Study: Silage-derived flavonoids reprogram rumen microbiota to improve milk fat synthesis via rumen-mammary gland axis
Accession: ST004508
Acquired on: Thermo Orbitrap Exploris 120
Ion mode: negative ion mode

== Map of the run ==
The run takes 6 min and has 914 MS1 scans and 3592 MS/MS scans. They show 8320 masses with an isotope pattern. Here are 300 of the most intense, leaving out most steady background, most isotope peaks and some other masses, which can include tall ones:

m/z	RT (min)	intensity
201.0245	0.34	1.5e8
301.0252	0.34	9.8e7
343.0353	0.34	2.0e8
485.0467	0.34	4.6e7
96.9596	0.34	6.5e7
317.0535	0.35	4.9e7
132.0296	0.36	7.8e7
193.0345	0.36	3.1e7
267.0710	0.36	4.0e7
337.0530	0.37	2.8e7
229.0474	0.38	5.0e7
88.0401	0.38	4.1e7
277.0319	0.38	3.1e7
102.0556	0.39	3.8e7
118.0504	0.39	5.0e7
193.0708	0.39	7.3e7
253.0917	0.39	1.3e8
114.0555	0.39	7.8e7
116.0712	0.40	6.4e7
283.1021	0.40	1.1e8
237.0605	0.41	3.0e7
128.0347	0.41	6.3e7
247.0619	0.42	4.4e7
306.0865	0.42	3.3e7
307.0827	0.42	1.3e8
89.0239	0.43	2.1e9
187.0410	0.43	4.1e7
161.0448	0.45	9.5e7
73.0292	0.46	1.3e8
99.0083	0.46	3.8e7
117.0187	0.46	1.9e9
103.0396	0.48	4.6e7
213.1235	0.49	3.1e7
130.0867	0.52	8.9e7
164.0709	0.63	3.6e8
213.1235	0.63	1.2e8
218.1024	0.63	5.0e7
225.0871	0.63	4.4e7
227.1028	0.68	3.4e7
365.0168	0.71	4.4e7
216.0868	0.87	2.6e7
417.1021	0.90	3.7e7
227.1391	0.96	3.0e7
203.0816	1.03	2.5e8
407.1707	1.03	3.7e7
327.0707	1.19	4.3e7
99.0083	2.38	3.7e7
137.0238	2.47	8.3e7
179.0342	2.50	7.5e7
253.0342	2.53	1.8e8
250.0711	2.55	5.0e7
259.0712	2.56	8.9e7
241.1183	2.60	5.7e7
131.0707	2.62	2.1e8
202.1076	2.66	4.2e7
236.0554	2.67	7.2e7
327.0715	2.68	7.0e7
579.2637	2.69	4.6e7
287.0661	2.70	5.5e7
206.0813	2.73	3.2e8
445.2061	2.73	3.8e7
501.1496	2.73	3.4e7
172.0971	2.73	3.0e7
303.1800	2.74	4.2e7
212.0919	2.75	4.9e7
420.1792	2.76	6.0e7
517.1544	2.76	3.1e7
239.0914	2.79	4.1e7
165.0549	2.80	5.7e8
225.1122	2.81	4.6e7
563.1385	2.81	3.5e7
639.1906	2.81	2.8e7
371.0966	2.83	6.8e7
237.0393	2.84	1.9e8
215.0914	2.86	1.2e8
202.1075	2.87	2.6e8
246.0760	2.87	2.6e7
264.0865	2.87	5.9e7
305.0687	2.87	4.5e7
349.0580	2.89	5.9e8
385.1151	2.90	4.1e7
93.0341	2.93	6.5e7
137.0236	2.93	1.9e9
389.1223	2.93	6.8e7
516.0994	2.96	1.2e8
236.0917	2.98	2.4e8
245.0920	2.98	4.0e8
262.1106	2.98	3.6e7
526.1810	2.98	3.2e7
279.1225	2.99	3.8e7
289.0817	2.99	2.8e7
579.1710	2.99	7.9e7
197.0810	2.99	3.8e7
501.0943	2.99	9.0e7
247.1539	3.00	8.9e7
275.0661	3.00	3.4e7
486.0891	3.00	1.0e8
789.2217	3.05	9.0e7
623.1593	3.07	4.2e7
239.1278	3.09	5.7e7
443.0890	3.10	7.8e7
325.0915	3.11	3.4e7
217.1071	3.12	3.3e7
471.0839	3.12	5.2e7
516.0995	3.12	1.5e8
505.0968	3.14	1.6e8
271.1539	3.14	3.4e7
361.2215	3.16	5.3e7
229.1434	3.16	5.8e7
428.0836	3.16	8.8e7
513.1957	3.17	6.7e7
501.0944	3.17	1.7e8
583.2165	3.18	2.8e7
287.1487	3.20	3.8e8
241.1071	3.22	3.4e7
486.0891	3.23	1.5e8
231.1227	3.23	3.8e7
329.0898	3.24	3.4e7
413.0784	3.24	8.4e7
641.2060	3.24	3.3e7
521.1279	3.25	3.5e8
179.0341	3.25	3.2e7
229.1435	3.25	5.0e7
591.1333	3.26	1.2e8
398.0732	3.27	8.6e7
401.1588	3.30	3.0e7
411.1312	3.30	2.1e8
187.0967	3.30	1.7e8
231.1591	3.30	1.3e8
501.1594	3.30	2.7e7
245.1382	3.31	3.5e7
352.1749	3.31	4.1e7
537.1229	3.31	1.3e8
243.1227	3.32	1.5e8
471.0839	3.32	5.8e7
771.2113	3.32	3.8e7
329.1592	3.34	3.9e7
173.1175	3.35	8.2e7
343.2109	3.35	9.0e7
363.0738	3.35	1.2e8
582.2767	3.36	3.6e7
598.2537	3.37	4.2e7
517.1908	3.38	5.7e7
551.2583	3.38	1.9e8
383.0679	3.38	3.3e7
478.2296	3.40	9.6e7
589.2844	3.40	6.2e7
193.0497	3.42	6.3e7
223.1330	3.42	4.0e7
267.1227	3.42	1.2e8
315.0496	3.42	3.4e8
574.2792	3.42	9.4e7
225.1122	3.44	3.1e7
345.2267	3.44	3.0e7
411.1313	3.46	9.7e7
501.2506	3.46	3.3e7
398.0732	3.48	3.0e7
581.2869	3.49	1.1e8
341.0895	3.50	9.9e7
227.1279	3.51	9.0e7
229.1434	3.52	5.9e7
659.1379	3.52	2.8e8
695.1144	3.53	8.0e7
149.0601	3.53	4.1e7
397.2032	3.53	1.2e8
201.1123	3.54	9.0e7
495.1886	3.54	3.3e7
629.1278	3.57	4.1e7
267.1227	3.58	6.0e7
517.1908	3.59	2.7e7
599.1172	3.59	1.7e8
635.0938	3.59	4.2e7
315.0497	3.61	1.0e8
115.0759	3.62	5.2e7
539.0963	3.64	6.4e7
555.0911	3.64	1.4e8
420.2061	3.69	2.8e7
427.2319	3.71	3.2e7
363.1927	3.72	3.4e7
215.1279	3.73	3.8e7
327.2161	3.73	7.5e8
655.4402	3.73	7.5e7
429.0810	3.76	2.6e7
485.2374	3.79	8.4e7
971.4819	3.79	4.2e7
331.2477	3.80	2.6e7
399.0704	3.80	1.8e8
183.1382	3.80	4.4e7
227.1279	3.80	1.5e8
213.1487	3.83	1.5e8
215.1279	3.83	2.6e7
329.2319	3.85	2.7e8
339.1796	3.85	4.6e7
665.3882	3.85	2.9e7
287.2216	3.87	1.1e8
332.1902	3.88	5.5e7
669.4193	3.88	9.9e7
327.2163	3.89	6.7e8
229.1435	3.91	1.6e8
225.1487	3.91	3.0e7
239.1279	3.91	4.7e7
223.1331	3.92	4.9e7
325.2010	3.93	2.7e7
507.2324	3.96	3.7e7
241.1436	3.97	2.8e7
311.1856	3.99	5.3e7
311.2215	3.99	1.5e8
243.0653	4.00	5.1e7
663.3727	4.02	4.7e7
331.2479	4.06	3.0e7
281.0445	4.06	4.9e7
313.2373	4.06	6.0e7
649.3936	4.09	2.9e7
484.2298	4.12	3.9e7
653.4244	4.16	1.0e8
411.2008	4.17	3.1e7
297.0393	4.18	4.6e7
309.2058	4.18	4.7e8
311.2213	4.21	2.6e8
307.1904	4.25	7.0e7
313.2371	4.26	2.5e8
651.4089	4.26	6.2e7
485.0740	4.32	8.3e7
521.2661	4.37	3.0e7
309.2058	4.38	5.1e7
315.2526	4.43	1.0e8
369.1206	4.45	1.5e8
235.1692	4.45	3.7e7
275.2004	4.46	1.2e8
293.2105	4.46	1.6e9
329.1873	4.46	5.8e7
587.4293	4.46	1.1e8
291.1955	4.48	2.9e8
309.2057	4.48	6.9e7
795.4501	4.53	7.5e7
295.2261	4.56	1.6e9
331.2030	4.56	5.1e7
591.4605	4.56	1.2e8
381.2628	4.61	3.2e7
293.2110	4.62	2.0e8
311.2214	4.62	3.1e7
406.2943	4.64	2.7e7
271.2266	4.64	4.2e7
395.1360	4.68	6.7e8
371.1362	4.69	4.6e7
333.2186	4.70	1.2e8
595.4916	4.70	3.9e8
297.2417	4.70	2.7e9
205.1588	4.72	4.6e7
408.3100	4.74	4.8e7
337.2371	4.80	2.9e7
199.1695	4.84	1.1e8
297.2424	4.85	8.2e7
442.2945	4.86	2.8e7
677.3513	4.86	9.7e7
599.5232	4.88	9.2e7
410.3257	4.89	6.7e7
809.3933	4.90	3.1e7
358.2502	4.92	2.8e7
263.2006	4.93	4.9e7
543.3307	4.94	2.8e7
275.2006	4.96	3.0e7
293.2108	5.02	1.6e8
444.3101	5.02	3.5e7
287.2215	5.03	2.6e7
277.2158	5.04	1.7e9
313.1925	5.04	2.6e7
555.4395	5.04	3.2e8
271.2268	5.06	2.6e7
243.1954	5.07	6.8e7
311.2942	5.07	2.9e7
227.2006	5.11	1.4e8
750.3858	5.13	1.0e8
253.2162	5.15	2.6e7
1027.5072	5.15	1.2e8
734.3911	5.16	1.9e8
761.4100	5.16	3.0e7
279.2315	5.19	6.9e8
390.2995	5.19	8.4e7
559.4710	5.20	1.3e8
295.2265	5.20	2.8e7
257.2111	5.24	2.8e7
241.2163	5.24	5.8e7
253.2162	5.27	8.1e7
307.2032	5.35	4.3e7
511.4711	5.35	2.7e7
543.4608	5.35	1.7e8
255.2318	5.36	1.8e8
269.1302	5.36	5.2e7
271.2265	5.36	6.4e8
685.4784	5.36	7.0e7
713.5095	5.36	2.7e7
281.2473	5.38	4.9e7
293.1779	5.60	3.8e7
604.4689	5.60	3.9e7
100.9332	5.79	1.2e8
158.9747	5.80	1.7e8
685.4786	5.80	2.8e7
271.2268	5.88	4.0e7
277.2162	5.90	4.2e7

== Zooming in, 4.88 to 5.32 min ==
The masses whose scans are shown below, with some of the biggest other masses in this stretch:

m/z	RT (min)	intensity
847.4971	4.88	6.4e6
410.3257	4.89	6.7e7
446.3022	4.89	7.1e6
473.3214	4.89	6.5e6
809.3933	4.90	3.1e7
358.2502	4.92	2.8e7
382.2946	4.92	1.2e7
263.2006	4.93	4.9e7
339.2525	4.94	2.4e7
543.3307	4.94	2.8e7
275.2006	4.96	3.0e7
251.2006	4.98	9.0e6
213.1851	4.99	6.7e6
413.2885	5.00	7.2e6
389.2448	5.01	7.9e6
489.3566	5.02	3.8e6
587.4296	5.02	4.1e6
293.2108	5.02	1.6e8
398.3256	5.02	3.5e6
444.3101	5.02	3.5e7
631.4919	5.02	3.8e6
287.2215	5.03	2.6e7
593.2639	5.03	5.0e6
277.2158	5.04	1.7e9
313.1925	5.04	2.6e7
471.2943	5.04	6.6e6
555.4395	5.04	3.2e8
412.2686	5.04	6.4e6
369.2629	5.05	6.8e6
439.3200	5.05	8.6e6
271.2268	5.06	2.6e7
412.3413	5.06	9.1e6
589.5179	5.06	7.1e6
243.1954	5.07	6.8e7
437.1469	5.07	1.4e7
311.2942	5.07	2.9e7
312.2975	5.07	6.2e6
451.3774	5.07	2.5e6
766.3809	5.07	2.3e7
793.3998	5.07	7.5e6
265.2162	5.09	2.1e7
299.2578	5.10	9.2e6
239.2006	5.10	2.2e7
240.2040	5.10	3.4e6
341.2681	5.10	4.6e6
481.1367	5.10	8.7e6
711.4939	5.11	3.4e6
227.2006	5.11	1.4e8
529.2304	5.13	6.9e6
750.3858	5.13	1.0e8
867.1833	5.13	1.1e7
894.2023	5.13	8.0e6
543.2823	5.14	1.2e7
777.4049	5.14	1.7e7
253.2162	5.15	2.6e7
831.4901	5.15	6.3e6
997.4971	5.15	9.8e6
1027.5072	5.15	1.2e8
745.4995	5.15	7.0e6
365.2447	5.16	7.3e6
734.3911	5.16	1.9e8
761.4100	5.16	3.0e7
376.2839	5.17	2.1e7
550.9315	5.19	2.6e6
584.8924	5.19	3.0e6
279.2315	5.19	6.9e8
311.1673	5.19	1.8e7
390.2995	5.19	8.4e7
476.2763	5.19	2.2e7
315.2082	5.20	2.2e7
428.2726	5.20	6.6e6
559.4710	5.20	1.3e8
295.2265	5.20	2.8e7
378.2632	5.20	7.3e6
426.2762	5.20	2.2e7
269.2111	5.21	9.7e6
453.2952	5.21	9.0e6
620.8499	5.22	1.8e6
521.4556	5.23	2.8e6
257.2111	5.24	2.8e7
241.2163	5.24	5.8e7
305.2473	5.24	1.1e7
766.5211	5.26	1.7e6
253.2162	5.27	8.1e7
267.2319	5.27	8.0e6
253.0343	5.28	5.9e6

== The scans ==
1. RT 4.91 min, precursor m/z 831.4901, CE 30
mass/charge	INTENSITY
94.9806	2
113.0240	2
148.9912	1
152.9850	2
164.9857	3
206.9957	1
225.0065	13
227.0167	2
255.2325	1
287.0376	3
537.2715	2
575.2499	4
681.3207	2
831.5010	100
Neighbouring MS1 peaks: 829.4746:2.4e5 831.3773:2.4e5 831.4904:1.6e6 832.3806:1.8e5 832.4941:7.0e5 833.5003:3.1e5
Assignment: Low-mass fragments fit 113.0240 C5H5O3-.

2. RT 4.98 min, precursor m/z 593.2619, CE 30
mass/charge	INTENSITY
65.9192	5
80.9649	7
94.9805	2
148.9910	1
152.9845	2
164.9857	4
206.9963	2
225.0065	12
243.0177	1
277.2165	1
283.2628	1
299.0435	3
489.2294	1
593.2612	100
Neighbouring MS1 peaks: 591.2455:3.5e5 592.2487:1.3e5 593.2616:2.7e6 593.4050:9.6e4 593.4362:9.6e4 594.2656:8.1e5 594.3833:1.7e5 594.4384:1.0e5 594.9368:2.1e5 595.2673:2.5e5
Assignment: Not annotated.

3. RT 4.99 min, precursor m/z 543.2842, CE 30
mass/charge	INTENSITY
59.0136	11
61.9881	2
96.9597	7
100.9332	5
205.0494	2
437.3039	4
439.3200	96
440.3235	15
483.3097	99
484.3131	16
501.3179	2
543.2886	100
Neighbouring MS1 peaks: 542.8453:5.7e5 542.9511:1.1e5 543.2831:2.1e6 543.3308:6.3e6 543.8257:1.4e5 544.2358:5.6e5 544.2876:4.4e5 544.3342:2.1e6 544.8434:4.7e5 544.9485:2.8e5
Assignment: Candidate ion formulas, none certain: C25H45N4O5P2-, score 0.20; C31H44O6P-, score 0.19. Low-mass fragments fit 59.0136 C2H3O2-. The spectrum may be mixed.

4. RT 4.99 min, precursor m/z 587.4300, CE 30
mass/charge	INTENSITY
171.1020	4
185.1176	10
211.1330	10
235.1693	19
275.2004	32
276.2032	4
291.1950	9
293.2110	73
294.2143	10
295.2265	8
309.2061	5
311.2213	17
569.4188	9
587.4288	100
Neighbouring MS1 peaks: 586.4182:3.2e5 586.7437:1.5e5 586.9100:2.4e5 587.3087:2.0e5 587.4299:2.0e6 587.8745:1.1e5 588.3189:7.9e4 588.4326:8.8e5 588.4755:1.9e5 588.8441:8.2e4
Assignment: Ion formula probably C36H59O6-. (p = 0.77).
Annotated peaks:
171.1020: C9H15O3-
185.1176: C10H17O3-
211.1330: C12H19O3-
235.1693: C15H23O2-
275.2004: C18H27O2-
291.1950: C18H27O3-
293.2110: C18H29O3-
295.2265: C18H31O3-
309.2061: C18H29O4-
311.2213: C18H31O4-
569.4188: C36H57O5-
587.4288: C36H59O6- precursor

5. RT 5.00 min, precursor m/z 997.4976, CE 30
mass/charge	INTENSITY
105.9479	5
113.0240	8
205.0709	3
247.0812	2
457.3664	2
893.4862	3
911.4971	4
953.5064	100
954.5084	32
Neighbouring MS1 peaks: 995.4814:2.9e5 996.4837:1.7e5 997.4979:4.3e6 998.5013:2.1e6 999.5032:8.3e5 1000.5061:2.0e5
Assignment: Level 3: related to the [M-H]- ion of 3-(4'O-Malonyl)Rha(1-2)Gal(1-2)GluA-Soyasaponenol B( NMR), CC1OC(OC2C(OC3C(OC4CCC5(C)C(CCC6(C)C5CC=C5C7CC(C)(C)CC(O)C7(C)CCC56C)C4(C)CO)OC(C(=O)O)C(O)C3O)OC(CO)C(O)C2O)C(O)C(O)C1OC(=O)CC(=O)O, with -CH2O (-30.0106 Da). Formula C50H78O20, [M-H]-. The formula is firmer than the structure.
Annotated peaks:
113.0240: C5H5O3-
205.0709: C8H13O6-
247.0812: C10H15O7-
457.3664: C30H49O3-
893.4862: C47H73O16-
911.4971: C47H75O17-
953.5064: C49H77O18-

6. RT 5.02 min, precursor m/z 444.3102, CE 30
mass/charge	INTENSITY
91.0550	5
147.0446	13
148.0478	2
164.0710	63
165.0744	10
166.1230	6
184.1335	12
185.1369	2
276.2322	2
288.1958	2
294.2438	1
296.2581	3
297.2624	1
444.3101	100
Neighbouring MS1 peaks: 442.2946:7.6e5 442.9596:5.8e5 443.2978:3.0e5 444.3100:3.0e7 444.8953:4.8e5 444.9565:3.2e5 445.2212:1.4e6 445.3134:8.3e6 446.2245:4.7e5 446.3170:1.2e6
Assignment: Level 3: related to FA 18:1 amide of phenylalanine, with +O (+15.9949 Da). Likely C27H43NO4, observed as [M-H]-. The link is tentative.
Annotated peaks:
91.0550: C7H7-
147.0446: C9H7O2-
164.0710: C9H10NO2-
296.2581: C18H34NO2-
444.3101: C27H42NO4- precursor

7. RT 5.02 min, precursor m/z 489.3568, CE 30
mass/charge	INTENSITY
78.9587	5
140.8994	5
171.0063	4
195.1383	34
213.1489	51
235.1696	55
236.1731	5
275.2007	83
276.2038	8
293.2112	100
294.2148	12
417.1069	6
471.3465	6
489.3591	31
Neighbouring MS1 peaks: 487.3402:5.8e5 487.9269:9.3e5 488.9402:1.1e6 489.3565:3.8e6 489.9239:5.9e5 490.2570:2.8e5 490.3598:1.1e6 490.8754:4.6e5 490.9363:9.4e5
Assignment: Composition C30H49O5-; not identified further. (p = 0.98).
Annotated peaks:
195.1383: C12H19O2-
213.1489: C12H21O3-
235.1696: C15H23O2-
275.2007: C18H27O2-
293.2112: C18H29O3-
471.3465: C30H47O4-
489.3591: C30H49O5- precursor

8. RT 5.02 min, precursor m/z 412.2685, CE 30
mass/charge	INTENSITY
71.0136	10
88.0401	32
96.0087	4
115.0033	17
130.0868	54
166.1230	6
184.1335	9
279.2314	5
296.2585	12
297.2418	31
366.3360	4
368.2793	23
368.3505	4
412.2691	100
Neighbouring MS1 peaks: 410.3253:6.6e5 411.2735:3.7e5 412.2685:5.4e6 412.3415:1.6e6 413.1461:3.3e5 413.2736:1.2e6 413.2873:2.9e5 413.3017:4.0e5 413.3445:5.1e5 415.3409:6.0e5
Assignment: C22H38NO6-; most likely C22H39NO6 as [M-H]-. No structure assigned. (p = 0.97). Class: Carboxylic acids and derivatives.
Annotated peaks:
71.0136: C3H3O2-
88.0401: C3H6NO2-
96.0087: C4H2NO2-
115.0033: C4H3O4-
130.0868: C6H12NO2-
166.1230: C10H16NO-
184.1335: C10H18NO2-
279.2314: C18H31O2-
296.2585: C18H34NO2-
297.2418: C18H33O3-
368.2793: C21H38NO4-
412.2691: C22H38NO6- precursor

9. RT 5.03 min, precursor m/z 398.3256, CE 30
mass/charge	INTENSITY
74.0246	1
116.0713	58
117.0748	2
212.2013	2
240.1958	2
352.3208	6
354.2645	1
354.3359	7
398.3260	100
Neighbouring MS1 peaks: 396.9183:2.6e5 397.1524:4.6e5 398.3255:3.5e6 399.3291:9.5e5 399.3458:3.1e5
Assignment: Composition C23H44NO4-; not identified further. (p = 1.00). Class: Carboxylic acids and derivatives.
Annotated peaks:
116.0713: C5H10NO2-
352.3208: C22H42NO2-
354.3359: C22H44NO2-
398.3260: C23H44NO4- precursor

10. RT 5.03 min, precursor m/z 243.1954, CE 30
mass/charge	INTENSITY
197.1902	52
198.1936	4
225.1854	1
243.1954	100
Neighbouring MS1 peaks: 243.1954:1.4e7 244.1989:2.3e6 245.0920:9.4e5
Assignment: Composition C14H27O3-; not identified further. (p = 1.00). Class: Fatty Acyls.
Annotated peaks:
197.1902: C13H25O-
243.1954: C14H27O3- precursor

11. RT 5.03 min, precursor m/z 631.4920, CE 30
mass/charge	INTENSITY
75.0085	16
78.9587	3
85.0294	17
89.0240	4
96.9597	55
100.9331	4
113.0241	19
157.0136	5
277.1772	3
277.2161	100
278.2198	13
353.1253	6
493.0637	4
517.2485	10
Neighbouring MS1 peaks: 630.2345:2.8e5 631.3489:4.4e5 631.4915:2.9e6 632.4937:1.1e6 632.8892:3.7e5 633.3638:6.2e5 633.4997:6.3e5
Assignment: Ion formula probably C39H67O6-.
Annotated peaks:
75.0085: C2H3O3-
85.0294: C4H5O2-
113.0241: C5H5O3-
157.0136: C6H5O5-
277.2161: C18H29O2-

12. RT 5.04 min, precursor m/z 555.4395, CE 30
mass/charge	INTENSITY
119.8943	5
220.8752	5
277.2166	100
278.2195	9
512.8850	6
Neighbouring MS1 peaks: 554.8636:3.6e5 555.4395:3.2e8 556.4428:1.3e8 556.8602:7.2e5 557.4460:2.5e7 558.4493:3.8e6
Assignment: Composition C36H59O4-; not identified further. (p = 0.99). Class: Fatty Acyls.
Annotated peaks:
277.2166: C18H29O2-

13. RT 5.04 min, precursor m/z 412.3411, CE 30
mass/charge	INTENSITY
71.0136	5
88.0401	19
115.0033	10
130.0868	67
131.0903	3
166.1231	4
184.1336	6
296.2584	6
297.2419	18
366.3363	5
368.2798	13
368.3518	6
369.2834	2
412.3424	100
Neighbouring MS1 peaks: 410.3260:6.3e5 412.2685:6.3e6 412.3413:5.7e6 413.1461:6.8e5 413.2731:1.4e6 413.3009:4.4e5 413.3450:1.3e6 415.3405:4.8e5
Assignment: Composition C24H46NO4-; not identified further. (p = 1.00). Class: Carboxylic acids and derivatives.
Annotated peaks:
71.0136: C3H3O2-
88.0401: C3H6NO2-
115.0033: C4H3O4-
130.0868: C6H12NO2-
166.1231: C10H16NO-
184.1336: C10H18NO2-
296.2584: C18H34NO2-
297.2419: C18H33O3-
366.3363: C23H44NO2-
368.2798: C21H38NO4-
368.3518: C23H46NO2-
412.3424: C24H46NO4- precursor

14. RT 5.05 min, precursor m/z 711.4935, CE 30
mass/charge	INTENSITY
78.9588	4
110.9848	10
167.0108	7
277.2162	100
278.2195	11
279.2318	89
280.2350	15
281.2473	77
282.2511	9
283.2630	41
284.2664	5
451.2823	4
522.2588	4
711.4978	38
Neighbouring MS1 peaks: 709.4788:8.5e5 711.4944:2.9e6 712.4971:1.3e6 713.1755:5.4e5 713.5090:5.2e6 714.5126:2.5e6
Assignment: C40H72O8P-; most likely C40H73O8P as [M-H]-. No structure assigned. (p = 1.00). Class: Glycerophospholipids.
Annotated peaks:
78.9588: O3P-
110.9848: CH4O4P-
167.0108: C4H8O5P-
277.2162: C18H29O2-
279.2318: C18H31O2-
281.2473: C18H33O2-
283.2630: C18H35O2-
451.2823: C22H44O7P-
711.4978: C40H72O8P- precursor

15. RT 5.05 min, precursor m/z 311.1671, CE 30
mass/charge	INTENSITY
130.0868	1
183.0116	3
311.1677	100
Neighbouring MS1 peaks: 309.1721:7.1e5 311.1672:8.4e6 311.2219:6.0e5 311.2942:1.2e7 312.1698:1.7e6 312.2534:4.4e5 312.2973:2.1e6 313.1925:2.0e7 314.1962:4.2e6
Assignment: C17H27O3S-; most likely C17H28O3S as [M-H]-. No structure assigned. This scan alone may not settle the call. (p = 0.83) The spectrum may be mixed.
Possible structures for C17H28O3S [M-H]- (probability):
4-undecylbenzenesulfonic acid, CCCCCCCCCCCc1ccc(S(=O)(=O)O)cc1, p=0.21
4-undecan-3-ylbenzenesulfonic acid, CCCCCCCCC(CC)c1ccc(S(=O)(=O)O)cc1, p=0.09
C11-LAS, CCCCCCC(CCCC)c1ccc(S(=O)(=O)O)cc1, p=0.03
4-undecan-2-ylbenzenesulfonic acid, CCCCCCCCCC(C)c1ccc(S(=O)(=O)O)cc1, p=0.03
something else, p=0.64
Annotated peaks:
183.0116: C8H7O3S-
311.1677: C17H27O3S- precursor

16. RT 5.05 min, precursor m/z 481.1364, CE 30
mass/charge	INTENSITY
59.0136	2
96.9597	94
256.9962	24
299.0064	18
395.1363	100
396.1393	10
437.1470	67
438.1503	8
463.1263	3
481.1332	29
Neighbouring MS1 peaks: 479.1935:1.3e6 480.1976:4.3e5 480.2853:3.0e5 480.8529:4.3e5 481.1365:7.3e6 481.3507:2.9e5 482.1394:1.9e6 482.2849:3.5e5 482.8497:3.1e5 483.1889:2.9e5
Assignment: C19H29O12S-; most likely C19H30O12S as [M-H]-. No structure assigned. (p = 0.95).
Annotated peaks:
96.9597: HO4S-
256.9962: C6H9O9S-
299.0064: C8H11O10S-
395.1363: C16H27O9S-
437.1470: C18H29O10S-
481.1332: C19H29O12S- precursor

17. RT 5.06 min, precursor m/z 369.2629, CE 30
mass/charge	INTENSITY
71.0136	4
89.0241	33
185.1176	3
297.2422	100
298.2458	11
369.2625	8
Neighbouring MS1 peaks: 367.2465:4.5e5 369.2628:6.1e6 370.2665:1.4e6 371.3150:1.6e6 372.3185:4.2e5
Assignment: A weak lead: FA 18:1;O ester of lactic acid, C21H38O5, [M-H]-. (p = 0.64).
Annotated peaks:
71.0136: C3H3O2-
89.0241: C3H5O3-
297.2422: C18H33O3-
369.2625: C21H37O5- precursor

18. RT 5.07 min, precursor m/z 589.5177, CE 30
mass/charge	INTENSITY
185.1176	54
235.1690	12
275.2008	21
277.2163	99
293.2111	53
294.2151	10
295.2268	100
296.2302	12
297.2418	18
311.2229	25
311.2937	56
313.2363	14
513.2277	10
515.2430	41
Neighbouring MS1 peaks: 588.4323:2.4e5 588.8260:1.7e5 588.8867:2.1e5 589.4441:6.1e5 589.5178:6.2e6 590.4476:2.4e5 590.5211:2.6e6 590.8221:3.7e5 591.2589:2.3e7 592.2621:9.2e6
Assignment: Composition C38H69O4-; not identified further. (p = 0.99). Class: Fatty Acyls.
Annotated peaks:
185.1176: C10H17O3-
235.1690: C15H23O2-
275.2008: C18H27O2-
277.2163: C18H29O2-
293.2111: C18H29O3-
295.2268: C18H31O3-
297.2418: C18H33O3-
311.2937: C20H39O2-
313.2363: C18H33O4-

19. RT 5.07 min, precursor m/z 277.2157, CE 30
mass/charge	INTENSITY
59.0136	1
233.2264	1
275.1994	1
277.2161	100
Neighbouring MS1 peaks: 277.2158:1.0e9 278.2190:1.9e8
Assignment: Composition C18H29O2-; not identified further. (p = 1.00). Class: Fatty Acyls. Possibly formed in the source.
Annotated peaks:
59.0136: C2H3O2-
233.2264: C17H29-
277.2161: C18H29O2- precursor

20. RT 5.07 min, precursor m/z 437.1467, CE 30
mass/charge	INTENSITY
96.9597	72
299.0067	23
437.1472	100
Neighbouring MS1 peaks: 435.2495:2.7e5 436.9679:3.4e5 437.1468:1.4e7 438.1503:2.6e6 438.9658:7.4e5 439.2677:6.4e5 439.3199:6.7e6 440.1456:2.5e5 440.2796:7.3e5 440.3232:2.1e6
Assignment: Appears at about the same time as scan 16, whose fragments include this mass, so it may be a piece formed before the scan. Without that clue: Candidate ion formulas, none certain: C18H29O10S-, score 0.23.

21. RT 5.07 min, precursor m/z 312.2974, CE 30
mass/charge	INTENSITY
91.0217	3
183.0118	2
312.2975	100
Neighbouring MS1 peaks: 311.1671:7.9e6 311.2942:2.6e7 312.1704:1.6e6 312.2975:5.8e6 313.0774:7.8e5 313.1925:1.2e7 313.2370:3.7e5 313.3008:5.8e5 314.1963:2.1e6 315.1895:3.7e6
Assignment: Ion formula probably C20H39O2-. The selected precursor is its M+1 isotope peak.

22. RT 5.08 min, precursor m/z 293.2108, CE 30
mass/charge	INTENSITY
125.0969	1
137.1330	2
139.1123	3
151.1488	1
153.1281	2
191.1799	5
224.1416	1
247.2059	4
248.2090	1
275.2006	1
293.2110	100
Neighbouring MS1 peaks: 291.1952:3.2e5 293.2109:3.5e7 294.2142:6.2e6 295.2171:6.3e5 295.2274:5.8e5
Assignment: Composition C18H29O3-; not identified further. (p = 1.00). Class: Fatty Acyls.
Annotated peaks:
125.0969: C8H13O-
137.1330: C10H17-
139.1123: C9H15O-
151.1488: C11H19-
153.1281: C10H17O-
191.1799: C14H23-
224.1416: C13H20O3-•
247.2059: C17H27O-
275.2006: C18H27O2-
293.2110: C18H29O3- precursor

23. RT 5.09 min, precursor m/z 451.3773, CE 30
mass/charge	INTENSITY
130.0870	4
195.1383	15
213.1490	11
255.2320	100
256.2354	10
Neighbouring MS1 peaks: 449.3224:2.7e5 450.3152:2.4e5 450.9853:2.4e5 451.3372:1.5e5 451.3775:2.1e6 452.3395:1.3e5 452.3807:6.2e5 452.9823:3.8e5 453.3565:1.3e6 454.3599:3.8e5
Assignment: C28H51O4-; most likely C28H52O4 as [M-H]-. No structure assigned. (p = 0.98).
Possible structures for C28H52O4 [M-H]- (probability):
CCCC=CC(CCCCCC(=O)O)OC(=O)CCCCCCCCCCCCCCC (in silico), p=0.06
CCCCCCC=CCC(CC(=O)O)OC(=O)CCCCCCCCCCCCCCC (in silico), p=0.04
something else, p=0.90
Annotated peaks:
195.1383: C12H19O2-
213.1490: C12H21O3-
255.2320: C16H31O2-

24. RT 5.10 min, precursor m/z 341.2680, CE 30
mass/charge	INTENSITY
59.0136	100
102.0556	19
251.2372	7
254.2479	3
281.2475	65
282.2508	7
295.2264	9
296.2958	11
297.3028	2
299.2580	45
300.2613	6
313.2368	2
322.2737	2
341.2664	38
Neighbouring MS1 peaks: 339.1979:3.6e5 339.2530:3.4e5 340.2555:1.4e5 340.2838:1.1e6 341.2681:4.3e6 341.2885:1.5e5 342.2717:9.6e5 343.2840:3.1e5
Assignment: Composition C20H37O4-; not identified further. (p = 1.00). Class: Fatty Acyls.
Annotated peaks:
59.0136: C2H3O2-
251.2372: C17H31O-
281.2475: C18H33O2-
295.2264: C18H31O3-
299.2580: C18H35O3-
341.2664: C20H37O4- precursor

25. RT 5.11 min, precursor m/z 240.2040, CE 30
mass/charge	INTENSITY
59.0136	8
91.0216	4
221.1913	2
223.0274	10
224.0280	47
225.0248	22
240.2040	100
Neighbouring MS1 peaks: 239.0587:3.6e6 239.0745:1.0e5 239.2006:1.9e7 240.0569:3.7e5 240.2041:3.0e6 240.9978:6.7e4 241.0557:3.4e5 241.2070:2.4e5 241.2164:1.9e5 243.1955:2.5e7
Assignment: Composition C15H27O2-; not identified further. The selected precursor is its M+1 isotope peak.

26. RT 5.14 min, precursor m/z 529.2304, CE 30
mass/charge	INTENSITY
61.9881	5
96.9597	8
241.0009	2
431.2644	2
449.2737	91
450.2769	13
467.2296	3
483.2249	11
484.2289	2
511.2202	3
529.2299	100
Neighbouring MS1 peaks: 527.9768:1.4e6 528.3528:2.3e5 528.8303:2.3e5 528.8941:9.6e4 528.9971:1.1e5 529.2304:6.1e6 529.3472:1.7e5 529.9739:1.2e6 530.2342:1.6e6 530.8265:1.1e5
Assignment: Composition C22H41O12S-; not identified further. (p = 0.95).
Annotated peaks:
96.9597: HO4S-
449.2737: C22H41O9-
483.2249: C21H39O10S-
529.2299: C22H41O12S- precursor

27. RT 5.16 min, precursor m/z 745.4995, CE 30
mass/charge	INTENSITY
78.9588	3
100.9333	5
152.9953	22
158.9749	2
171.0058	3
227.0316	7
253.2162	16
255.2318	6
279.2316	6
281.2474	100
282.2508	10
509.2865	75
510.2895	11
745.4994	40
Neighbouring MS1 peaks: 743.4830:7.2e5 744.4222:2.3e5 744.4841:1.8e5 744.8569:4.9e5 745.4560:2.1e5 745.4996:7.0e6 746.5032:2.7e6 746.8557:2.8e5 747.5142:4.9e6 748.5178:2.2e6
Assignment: Lipid: PG 34:2 (C40H75O10P, [M-H]-).
Annotated peaks:
152.9953: C3H6O5P-
227.0316: C6H12O7P-
253.2162: C16H29O2-
255.2318: C16H31O2-
279.2316: C18H31O2-
281.2474: C18H33O2-
509.2865: C24H46O9P-
745.4994: C40H74O10P- precursor

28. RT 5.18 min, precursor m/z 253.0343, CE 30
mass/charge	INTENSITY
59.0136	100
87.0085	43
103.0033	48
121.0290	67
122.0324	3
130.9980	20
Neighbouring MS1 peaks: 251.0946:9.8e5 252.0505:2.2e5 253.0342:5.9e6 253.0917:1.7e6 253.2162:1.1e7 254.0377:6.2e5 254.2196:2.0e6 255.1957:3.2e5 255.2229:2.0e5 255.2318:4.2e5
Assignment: Tentatively Benzoyl meso-tartaric acid, O=C(OC(C(=O)O)C(O)C(=O)O)c1ccccc1 (C11H10O7, [M-H]-). (p = 0.67) Class: Benzene and substituted derivatives. The spectrum may be mixed.
Possible structures for C11H10O7 [M-H]- (probability):
Benzoyl meso-tartaric acid, O=C(OC(C(=O)O)C(O)C(=O)O)c1ccccc1, p=0.67
4-benzoyloxy-2,3-dihydroxy-4-oxobutanoic acid, O=C(OC(=O)C(O)C(O)C(=O)O)c1ccccc1, p=0.08
something else, p=0.25
Annotated peaks:
59.0136: C2H3O2-
87.0085: C3H3O3-
103.0033: C3H3O4-
121.0290: C7H5O2-
130.9980: C4H3O5-

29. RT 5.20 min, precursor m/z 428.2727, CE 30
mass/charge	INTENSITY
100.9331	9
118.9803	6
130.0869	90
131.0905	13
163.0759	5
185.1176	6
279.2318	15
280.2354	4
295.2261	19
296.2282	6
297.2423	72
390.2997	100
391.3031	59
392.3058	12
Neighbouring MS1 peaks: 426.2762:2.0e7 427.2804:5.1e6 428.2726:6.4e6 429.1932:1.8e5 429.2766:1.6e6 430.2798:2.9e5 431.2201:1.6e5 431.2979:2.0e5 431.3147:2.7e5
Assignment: C24H41ClNO3-; most likely C24H41NO3 as [M+Cl]-. No structure assigned. The selected precursor is its M+2 isotope peak. (p = 0.72)

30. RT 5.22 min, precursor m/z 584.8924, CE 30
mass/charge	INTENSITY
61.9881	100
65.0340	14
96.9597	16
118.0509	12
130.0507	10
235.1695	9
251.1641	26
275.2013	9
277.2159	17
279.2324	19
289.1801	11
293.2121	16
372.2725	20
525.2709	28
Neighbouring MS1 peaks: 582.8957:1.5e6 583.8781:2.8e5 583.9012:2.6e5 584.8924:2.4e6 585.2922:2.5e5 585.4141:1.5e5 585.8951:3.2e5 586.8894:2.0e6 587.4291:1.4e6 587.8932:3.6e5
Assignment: Low-mass fragments fit 130.0507 C5H8NO3-, 118.0509 C4H8NO3-.

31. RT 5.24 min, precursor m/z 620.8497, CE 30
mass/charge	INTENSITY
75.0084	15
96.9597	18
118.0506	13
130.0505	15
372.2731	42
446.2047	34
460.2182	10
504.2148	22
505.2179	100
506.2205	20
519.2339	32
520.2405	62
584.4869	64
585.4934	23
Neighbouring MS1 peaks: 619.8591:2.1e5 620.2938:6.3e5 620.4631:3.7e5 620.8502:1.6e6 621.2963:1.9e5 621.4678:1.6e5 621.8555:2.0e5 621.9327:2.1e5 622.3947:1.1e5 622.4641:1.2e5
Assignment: Low-mass fragments fit 130.0505 C5H8NO3-, 118.0506 C4H8NO3-, 75.0084 C2H3O3-.

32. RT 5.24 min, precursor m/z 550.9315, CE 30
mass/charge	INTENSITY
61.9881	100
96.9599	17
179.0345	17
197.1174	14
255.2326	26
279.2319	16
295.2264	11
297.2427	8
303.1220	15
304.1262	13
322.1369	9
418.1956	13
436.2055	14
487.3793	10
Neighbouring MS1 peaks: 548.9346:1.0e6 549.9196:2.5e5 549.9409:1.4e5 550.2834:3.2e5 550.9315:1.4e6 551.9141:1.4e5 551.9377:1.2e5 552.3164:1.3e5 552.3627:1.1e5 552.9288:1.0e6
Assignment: No confident match or formula.

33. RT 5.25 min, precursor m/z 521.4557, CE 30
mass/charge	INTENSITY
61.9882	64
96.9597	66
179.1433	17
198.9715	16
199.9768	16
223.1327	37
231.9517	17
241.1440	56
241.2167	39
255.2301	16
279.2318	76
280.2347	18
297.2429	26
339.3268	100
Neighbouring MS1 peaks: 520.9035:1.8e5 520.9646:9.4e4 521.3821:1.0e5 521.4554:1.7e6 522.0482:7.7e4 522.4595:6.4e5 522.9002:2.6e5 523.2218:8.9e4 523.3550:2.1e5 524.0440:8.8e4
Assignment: Ion formula probably C33H61O4-.

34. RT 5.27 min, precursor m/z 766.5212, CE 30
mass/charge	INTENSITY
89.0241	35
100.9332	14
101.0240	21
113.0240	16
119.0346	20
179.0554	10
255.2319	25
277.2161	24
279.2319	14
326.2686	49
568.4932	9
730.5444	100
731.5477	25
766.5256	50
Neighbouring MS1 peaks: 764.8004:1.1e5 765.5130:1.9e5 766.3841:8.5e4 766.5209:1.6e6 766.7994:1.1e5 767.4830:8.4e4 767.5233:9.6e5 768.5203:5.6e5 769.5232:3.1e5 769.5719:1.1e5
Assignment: C40H77ClNO10-; most likely C40H77NO10 as [M+Cl]-. No structure assigned. (p = 0.89). Class: Sphingolipids.
Annotated peaks:
89.0241: C3H5O3-
101.0240: C4H5O3-
113.0240: C5H5O3-
119.0346: C4H7O4-
179.0554: C6H11O6-
255.2319: C16H31O2-
277.2161: C18H29O2-
279.2319: C18H31O2-
326.2686: C19H36NO3-
568.4932: C34H66NO5-
730.5444: C40H76NO10-
766.5256: C40H77ClNO10- precursor

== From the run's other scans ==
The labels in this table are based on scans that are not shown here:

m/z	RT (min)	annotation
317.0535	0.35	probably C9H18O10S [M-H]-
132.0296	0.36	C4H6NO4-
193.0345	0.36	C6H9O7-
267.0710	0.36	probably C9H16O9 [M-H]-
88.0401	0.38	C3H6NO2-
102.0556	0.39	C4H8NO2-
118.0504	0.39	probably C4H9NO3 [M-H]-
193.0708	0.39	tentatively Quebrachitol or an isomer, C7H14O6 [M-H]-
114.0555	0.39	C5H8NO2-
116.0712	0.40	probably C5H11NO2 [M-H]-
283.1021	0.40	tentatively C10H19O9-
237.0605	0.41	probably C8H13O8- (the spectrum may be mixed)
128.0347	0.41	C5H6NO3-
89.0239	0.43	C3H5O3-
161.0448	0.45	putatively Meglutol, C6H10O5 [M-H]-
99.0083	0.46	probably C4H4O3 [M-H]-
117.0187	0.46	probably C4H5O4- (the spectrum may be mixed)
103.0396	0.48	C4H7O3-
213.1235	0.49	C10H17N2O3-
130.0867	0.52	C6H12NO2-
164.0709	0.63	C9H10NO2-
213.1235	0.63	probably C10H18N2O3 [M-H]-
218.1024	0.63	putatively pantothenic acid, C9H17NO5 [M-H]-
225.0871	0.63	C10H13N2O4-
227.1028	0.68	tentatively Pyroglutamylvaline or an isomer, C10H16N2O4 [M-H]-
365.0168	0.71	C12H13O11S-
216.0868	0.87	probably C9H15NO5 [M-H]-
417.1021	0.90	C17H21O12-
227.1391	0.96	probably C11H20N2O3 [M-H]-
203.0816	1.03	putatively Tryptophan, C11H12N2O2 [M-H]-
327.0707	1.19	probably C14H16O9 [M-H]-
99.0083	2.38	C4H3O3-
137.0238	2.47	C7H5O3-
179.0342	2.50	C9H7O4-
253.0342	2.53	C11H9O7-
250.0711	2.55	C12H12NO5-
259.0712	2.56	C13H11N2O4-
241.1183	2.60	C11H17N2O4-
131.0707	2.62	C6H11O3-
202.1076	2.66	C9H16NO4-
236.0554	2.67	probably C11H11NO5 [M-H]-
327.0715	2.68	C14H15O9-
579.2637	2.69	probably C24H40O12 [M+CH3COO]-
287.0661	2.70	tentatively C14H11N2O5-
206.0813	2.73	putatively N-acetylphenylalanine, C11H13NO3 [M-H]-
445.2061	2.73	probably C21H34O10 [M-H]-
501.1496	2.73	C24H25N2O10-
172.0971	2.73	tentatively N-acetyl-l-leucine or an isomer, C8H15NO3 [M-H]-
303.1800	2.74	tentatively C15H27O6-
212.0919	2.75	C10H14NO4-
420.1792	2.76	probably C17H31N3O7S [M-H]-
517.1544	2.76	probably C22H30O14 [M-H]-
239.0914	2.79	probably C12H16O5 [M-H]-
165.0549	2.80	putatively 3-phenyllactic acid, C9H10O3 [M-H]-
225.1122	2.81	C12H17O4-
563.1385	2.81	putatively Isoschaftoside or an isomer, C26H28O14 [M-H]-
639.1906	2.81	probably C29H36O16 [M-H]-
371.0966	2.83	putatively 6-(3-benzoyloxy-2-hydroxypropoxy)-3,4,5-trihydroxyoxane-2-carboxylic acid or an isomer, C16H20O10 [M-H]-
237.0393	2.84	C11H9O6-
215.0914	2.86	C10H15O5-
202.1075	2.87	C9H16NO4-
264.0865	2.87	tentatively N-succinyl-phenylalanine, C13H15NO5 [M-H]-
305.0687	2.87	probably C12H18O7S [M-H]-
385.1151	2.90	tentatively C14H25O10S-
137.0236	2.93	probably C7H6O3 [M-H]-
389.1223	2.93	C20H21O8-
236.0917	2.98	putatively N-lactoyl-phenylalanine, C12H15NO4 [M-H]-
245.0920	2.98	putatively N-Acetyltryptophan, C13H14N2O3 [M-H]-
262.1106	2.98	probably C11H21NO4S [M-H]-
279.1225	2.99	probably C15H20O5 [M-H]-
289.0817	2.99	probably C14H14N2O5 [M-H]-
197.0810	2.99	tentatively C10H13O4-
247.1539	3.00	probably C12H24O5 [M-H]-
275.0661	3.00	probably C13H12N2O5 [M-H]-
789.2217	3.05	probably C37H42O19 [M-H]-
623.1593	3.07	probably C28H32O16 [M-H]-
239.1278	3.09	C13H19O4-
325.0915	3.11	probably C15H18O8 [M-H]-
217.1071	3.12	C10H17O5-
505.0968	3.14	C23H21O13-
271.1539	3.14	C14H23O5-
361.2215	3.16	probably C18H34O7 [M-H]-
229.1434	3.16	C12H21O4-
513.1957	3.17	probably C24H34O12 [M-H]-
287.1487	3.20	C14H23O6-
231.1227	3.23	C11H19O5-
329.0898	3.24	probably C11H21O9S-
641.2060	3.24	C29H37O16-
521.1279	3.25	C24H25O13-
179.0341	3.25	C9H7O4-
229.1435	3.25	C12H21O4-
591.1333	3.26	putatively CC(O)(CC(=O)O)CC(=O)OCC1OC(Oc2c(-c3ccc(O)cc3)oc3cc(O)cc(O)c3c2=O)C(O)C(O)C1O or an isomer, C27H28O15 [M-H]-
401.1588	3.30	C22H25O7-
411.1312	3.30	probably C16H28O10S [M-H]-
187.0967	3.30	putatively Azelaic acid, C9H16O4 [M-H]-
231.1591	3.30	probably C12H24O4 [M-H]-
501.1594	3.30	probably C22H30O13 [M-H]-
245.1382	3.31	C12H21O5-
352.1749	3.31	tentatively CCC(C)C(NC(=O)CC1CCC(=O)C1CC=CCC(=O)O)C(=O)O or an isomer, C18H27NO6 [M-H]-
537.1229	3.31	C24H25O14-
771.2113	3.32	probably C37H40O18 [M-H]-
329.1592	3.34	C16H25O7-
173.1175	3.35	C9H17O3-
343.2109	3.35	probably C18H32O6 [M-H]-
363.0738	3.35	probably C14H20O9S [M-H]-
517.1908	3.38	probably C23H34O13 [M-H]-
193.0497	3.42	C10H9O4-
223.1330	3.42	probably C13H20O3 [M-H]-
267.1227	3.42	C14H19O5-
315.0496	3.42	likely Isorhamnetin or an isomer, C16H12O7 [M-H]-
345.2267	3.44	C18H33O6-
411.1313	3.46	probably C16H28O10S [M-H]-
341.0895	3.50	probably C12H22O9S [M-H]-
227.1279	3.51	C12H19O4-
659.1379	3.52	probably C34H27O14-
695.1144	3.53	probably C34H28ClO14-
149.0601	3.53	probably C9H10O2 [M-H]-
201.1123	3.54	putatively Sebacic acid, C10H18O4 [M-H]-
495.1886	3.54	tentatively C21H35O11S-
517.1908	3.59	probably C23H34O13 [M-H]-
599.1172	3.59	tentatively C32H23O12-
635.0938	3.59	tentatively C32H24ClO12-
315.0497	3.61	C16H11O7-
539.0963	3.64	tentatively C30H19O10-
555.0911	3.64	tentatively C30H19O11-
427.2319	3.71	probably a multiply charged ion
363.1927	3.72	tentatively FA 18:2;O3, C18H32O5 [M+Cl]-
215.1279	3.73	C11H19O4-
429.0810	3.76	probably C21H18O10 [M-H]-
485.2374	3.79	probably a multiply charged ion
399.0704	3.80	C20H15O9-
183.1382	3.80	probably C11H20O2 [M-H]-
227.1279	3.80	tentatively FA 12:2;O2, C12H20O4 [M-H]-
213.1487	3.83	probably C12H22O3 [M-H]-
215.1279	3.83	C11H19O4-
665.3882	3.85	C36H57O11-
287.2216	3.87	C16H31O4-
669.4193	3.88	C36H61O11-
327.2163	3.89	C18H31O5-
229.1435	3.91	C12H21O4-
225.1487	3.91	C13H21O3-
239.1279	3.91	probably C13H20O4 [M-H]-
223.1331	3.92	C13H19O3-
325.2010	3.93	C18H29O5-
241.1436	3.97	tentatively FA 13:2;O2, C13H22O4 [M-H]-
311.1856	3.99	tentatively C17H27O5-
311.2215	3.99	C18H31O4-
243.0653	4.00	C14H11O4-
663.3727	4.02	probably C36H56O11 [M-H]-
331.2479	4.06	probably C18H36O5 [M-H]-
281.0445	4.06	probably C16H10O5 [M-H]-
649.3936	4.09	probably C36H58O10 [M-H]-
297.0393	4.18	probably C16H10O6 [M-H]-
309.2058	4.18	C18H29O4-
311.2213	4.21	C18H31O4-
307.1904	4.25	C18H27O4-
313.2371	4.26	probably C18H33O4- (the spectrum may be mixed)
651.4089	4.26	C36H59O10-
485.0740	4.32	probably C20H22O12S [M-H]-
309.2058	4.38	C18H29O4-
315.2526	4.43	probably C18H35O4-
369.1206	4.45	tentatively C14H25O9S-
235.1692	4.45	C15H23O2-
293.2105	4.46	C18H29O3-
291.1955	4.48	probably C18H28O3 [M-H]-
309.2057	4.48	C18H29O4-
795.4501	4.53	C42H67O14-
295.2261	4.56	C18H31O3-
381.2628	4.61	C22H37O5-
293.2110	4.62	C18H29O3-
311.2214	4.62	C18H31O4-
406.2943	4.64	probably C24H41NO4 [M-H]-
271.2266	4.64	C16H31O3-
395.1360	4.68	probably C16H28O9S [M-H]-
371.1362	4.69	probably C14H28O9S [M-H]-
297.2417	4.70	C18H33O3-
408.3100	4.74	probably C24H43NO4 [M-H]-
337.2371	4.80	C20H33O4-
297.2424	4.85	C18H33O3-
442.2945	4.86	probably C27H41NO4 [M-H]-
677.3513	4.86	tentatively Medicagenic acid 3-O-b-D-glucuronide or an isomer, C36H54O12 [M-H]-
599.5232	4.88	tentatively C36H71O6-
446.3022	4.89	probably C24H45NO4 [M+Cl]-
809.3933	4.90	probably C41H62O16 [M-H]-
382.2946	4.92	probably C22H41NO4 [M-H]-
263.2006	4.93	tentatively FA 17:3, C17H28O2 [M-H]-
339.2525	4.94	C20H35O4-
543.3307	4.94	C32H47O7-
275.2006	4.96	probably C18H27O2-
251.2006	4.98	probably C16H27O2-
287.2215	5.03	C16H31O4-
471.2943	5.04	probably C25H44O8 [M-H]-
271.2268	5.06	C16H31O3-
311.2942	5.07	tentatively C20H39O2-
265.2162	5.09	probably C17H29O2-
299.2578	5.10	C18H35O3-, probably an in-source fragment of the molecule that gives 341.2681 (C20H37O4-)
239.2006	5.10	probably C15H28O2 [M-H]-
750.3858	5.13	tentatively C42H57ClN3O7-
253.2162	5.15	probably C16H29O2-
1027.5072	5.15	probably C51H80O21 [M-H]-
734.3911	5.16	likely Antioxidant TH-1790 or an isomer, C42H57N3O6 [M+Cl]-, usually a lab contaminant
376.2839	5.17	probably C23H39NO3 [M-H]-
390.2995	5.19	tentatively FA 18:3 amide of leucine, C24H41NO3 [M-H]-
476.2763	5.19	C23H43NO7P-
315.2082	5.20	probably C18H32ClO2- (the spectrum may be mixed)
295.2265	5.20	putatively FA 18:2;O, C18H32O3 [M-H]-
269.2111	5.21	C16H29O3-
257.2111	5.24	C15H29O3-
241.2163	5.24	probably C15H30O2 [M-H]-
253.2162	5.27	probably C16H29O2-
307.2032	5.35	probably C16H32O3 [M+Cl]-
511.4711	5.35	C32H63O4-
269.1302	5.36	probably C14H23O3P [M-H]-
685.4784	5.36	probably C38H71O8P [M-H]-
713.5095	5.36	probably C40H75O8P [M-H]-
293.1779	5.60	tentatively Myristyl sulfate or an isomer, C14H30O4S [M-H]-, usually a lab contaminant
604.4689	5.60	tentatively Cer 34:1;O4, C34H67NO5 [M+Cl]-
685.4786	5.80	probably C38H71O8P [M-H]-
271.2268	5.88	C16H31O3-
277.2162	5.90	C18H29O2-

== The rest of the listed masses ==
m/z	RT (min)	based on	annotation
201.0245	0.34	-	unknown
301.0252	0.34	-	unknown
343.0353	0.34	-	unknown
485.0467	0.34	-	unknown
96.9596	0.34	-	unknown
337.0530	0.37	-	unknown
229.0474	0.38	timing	probably [M+Cl]- of the molecule that gives 193.0708 (tentatively Quebrachitol or an isomer)
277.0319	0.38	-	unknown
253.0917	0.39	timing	probably [M+CH3COO]- of the molecule that gives 193.0708 (tentatively Quebrachitol or an isomer)
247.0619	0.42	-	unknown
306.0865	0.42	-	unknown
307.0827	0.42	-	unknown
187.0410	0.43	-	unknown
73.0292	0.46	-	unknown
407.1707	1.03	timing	probably [2M-H]- of the molecule that gives 203.0816 (putatively Tryptophan)
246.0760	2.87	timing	probably [M-H-H2O]- of the molecule that gives 264.0865 (tentatively N-succinyl-phenylalanine)
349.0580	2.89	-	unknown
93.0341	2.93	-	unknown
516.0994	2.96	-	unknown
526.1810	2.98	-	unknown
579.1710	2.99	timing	probably [2M-H]- of the molecule that gives 289.0817 (C14H14N2O5)
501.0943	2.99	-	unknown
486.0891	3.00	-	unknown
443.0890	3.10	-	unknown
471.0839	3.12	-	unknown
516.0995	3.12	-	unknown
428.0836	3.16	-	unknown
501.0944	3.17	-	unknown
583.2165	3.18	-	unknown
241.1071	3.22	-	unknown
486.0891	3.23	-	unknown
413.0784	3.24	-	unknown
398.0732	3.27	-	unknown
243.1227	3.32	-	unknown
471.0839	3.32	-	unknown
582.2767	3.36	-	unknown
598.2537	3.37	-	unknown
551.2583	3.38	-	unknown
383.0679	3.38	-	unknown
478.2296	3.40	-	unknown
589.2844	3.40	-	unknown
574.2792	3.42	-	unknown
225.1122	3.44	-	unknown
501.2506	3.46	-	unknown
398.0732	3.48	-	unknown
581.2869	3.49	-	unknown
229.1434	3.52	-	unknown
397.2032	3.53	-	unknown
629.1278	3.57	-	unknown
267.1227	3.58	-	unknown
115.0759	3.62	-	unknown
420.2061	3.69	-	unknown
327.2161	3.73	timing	probably [M-H]- of the molecule that gives 363.1927 (tentatively FA 18:2;O3)
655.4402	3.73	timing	probably [2M-H]- of the molecule that gives 363.1927 (tentatively FA 18:2;O3)
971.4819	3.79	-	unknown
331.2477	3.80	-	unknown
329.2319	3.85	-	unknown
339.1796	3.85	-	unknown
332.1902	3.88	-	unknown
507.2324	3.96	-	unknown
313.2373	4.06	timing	probably [M-H-H2O]- of the molecule that gives 331.2479 (C18H36O5)
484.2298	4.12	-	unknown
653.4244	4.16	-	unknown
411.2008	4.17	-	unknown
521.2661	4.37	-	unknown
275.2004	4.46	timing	probably [M-H-H2O]- of the molecule that gives 293.2105 (C18H30O3)
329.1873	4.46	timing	probably [M+Cl]- of the molecule that gives 293.2105 (C18H30O3)
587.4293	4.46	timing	probably [2M-H]- of the molecule that gives 293.2105 (C18H30O3)
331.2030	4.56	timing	probably [M+Cl]- of the molecule that gives 295.2261 (C18H32O3)
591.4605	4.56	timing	probably [2M-H]- of the molecule that gives 295.2261 (C18H32O3)
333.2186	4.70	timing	probably [M+Cl]- of the molecule that gives 297.2417 (C18H34O3)
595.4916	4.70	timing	probably [2M-H]- of the molecule that gives 297.2417 (C18H34O3)
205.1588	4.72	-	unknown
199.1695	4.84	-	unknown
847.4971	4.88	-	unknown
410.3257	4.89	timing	probably [M-H]- of the molecule that gives 446.3022 (C24H45NO4)
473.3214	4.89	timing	probably [M+NO3]- of the molecule that gives 446.3022 (C24H45NO4)
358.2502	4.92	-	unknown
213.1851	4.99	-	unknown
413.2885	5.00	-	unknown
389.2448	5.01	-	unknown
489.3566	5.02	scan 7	C30H49O5-
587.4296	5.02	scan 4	tentatively C36H59O6-
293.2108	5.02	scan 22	C18H29O3-
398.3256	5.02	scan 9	C23H44NO4-
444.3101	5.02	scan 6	probably C27H43NO4 [M-H]-
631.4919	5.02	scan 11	tentatively C39H67O6-
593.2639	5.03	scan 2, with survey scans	probably an isotope peak of 591.2589
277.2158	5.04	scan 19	C18H29O2-, which with 313.1925 and 555.4395 fits [M-H]- of C18H30O2
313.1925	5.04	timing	probably [M+Cl]- of the molecule that gives 277.2158 (C18H30O2)
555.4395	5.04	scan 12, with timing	probably [2M-H]- of the molecule that gives 277.2158 (C18H30O2)
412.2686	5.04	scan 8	probably C22H39NO6 [M-H]-
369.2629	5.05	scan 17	tentatively FA 18:1;O ester of lactic acid, C21H38O5 [M-H]-
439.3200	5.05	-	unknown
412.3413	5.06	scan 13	C24H46NO4-
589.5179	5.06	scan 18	C38H69O4-
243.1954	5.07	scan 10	C14H27O3-
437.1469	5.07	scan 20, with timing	probably an in-source fragment of the molecule that gives 481.1367 (C19H30O12S)
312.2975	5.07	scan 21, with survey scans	probably an isotope peak of 311.2942
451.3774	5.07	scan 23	probably C28H52O4 [M-H]-
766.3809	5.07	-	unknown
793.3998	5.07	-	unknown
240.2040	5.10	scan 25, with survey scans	probably an isotope peak of 239.2006
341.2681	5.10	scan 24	C20H37O4-
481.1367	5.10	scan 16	probably C19H30O12S [M-H]-
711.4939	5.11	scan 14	probably C40H73O8P [M-H]-
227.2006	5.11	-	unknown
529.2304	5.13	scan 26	C22H41O12S-
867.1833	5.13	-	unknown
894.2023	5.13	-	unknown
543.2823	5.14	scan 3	unknown
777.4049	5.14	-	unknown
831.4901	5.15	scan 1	unknown
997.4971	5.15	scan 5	probably C50H78O20 [M-H]-
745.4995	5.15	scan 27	PG 34:2 or its isomer BMP, C40H75O10P [M-H]-
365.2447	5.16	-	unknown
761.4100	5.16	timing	probably [M+NO3]- of the molecule that gives 734.3911 (likely Antioxidant TH-1790 or an isomer), usually a lab contaminant
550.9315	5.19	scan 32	unknown
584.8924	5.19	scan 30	unknown
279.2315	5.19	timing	probably [M-H]- of the molecule that gives 315.2082 (C18H32O2)
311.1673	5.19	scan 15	probably C17H28O3S [M-H]- (the spectrum may be mixed)
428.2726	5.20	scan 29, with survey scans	probably an isotope peak of 426.2762
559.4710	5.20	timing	probably [2M-H]- of the molecule that gives 315.2082 (C18H32O2)
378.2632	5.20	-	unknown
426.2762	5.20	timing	probably [M+Cl]- of the molecule that gives 390.2995 (tentatively FA 18:3 amide of leucine)
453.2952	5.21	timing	probably [M+NO3]- of the molecule that gives 390.2995 (tentatively FA 18:3 amide of leucine)
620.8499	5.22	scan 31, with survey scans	probably an isotope peak of 618.8528
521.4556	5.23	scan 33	tentatively C33H61O4-
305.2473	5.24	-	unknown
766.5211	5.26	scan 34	probably C40H77NO10 [M+Cl]-
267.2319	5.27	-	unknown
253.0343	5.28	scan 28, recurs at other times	tentatively Benzoyl meso-tartaric acid, C11H10O7 [M-H]- (the spectrum may be mixed) (perhaps background, or a peak's tail)
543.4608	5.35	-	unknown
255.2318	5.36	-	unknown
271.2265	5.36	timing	probably [M-H]- of the molecule that gives 307.2032 (C16H32O3)
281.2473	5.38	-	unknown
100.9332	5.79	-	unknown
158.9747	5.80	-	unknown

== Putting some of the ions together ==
- At 0.39 min, 3 masses probably come from one molecule, tentatively Quebrachitol or an isomer (C7H14O6): 193.0708 [M-H]-, 253.0917 [M+CH3COO]- and 229.0474 [M+Cl]-.
- At 1.03 min, 2 masses probably come from one molecule, putatively Tryptophan (C11H12N2O2): 203.0816 [M-H]- and 407.1707 [2M-H]-.
- At 2.87 min, 2 masses probably come from one molecule, tentatively N-succinyl-phenylalanine (C13H15NO5): 264.0865 [M-H]- and 246.0760 [M-H-H2O]-.
- At 2.99 min, 2 masses probably come from one molecule, C14H14N2O5: 289.0817 [M-H]- and 579.1710 [2M-H]-.
- At 3.72 min, 3 masses probably come from one molecule, tentatively FA 18:2;O3 (C18H32O5): 363.1927 [M+Cl]-, 327.2161 [M-H]- and 655.4402 [2M-H]-.
- At 4.06 min, 2 masses probably come from one molecule, C18H36O5: 331.2479 [M-H]- and 313.2373 [M-H-H2O]-.
- At 4.46 min, 4 masses probably come from one molecule, C18H30O3: 293.2105 [M-H]-, 329.1873 [M+Cl]-, 275.2004 [M-H-H2O]- and 587.4293 [2M-H]-.
- At 4.56 min, 3 masses probably come from one molecule, C18H32O3: 295.2261 [M-H]-, 331.2030 [M+Cl]- and 591.4605 [2M-H]-.
- At 4.70 min, 3 masses probably come from one molecule, C18H34O3: 297.2417 [M-H]-, 333.2186 [M+Cl]- and 595.4916 [2M-H]-.
- At 4.89 min, 3 masses probably come from one molecule, C24H45NO4: 446.3022 [M+Cl]-, 410.3257 [M-H]- and 473.3214 [M+NO3]-.
- At 5.04 min, 3 masses probably come from one molecule, C18H30O2: 277.2158 [M-H]-, 313.1925 [M+Cl]- and 555.4395 [2M-H]-.
- At 5.10 min, 2 masses probably come from one molecule, C19H30O12S: 481.1367 [M-H]- and 437.1469 fragment.
- At 5.16 min, 2 masses probably come from one molecule, likely Antioxidant TH-1790 or an isomer (C42H57N3O6), usually a lab contaminant: 734.3911 [M+Cl]- and 761.4100 [M+NO3]-.
- At 5.19 min, 3 masses probably come from one molecule, tentatively FA 18:3 amide of leucine (C24H41NO3): 390.2995 [M-H]-, 426.2762 [M+Cl]- and 453.2952 [M+NO3]-.
- At 5.20 min, 3 masses probably come from one molecule, C18H32O2: 315.2082 [M+Cl]-, 279.2315 [M-H]- and 559.4710 [2M-H]-.
- At 5.35 min, 2 masses probably come from one molecule, C16H32O3: 307.2032 [M+Cl]- and 271.2265 [M-H]-.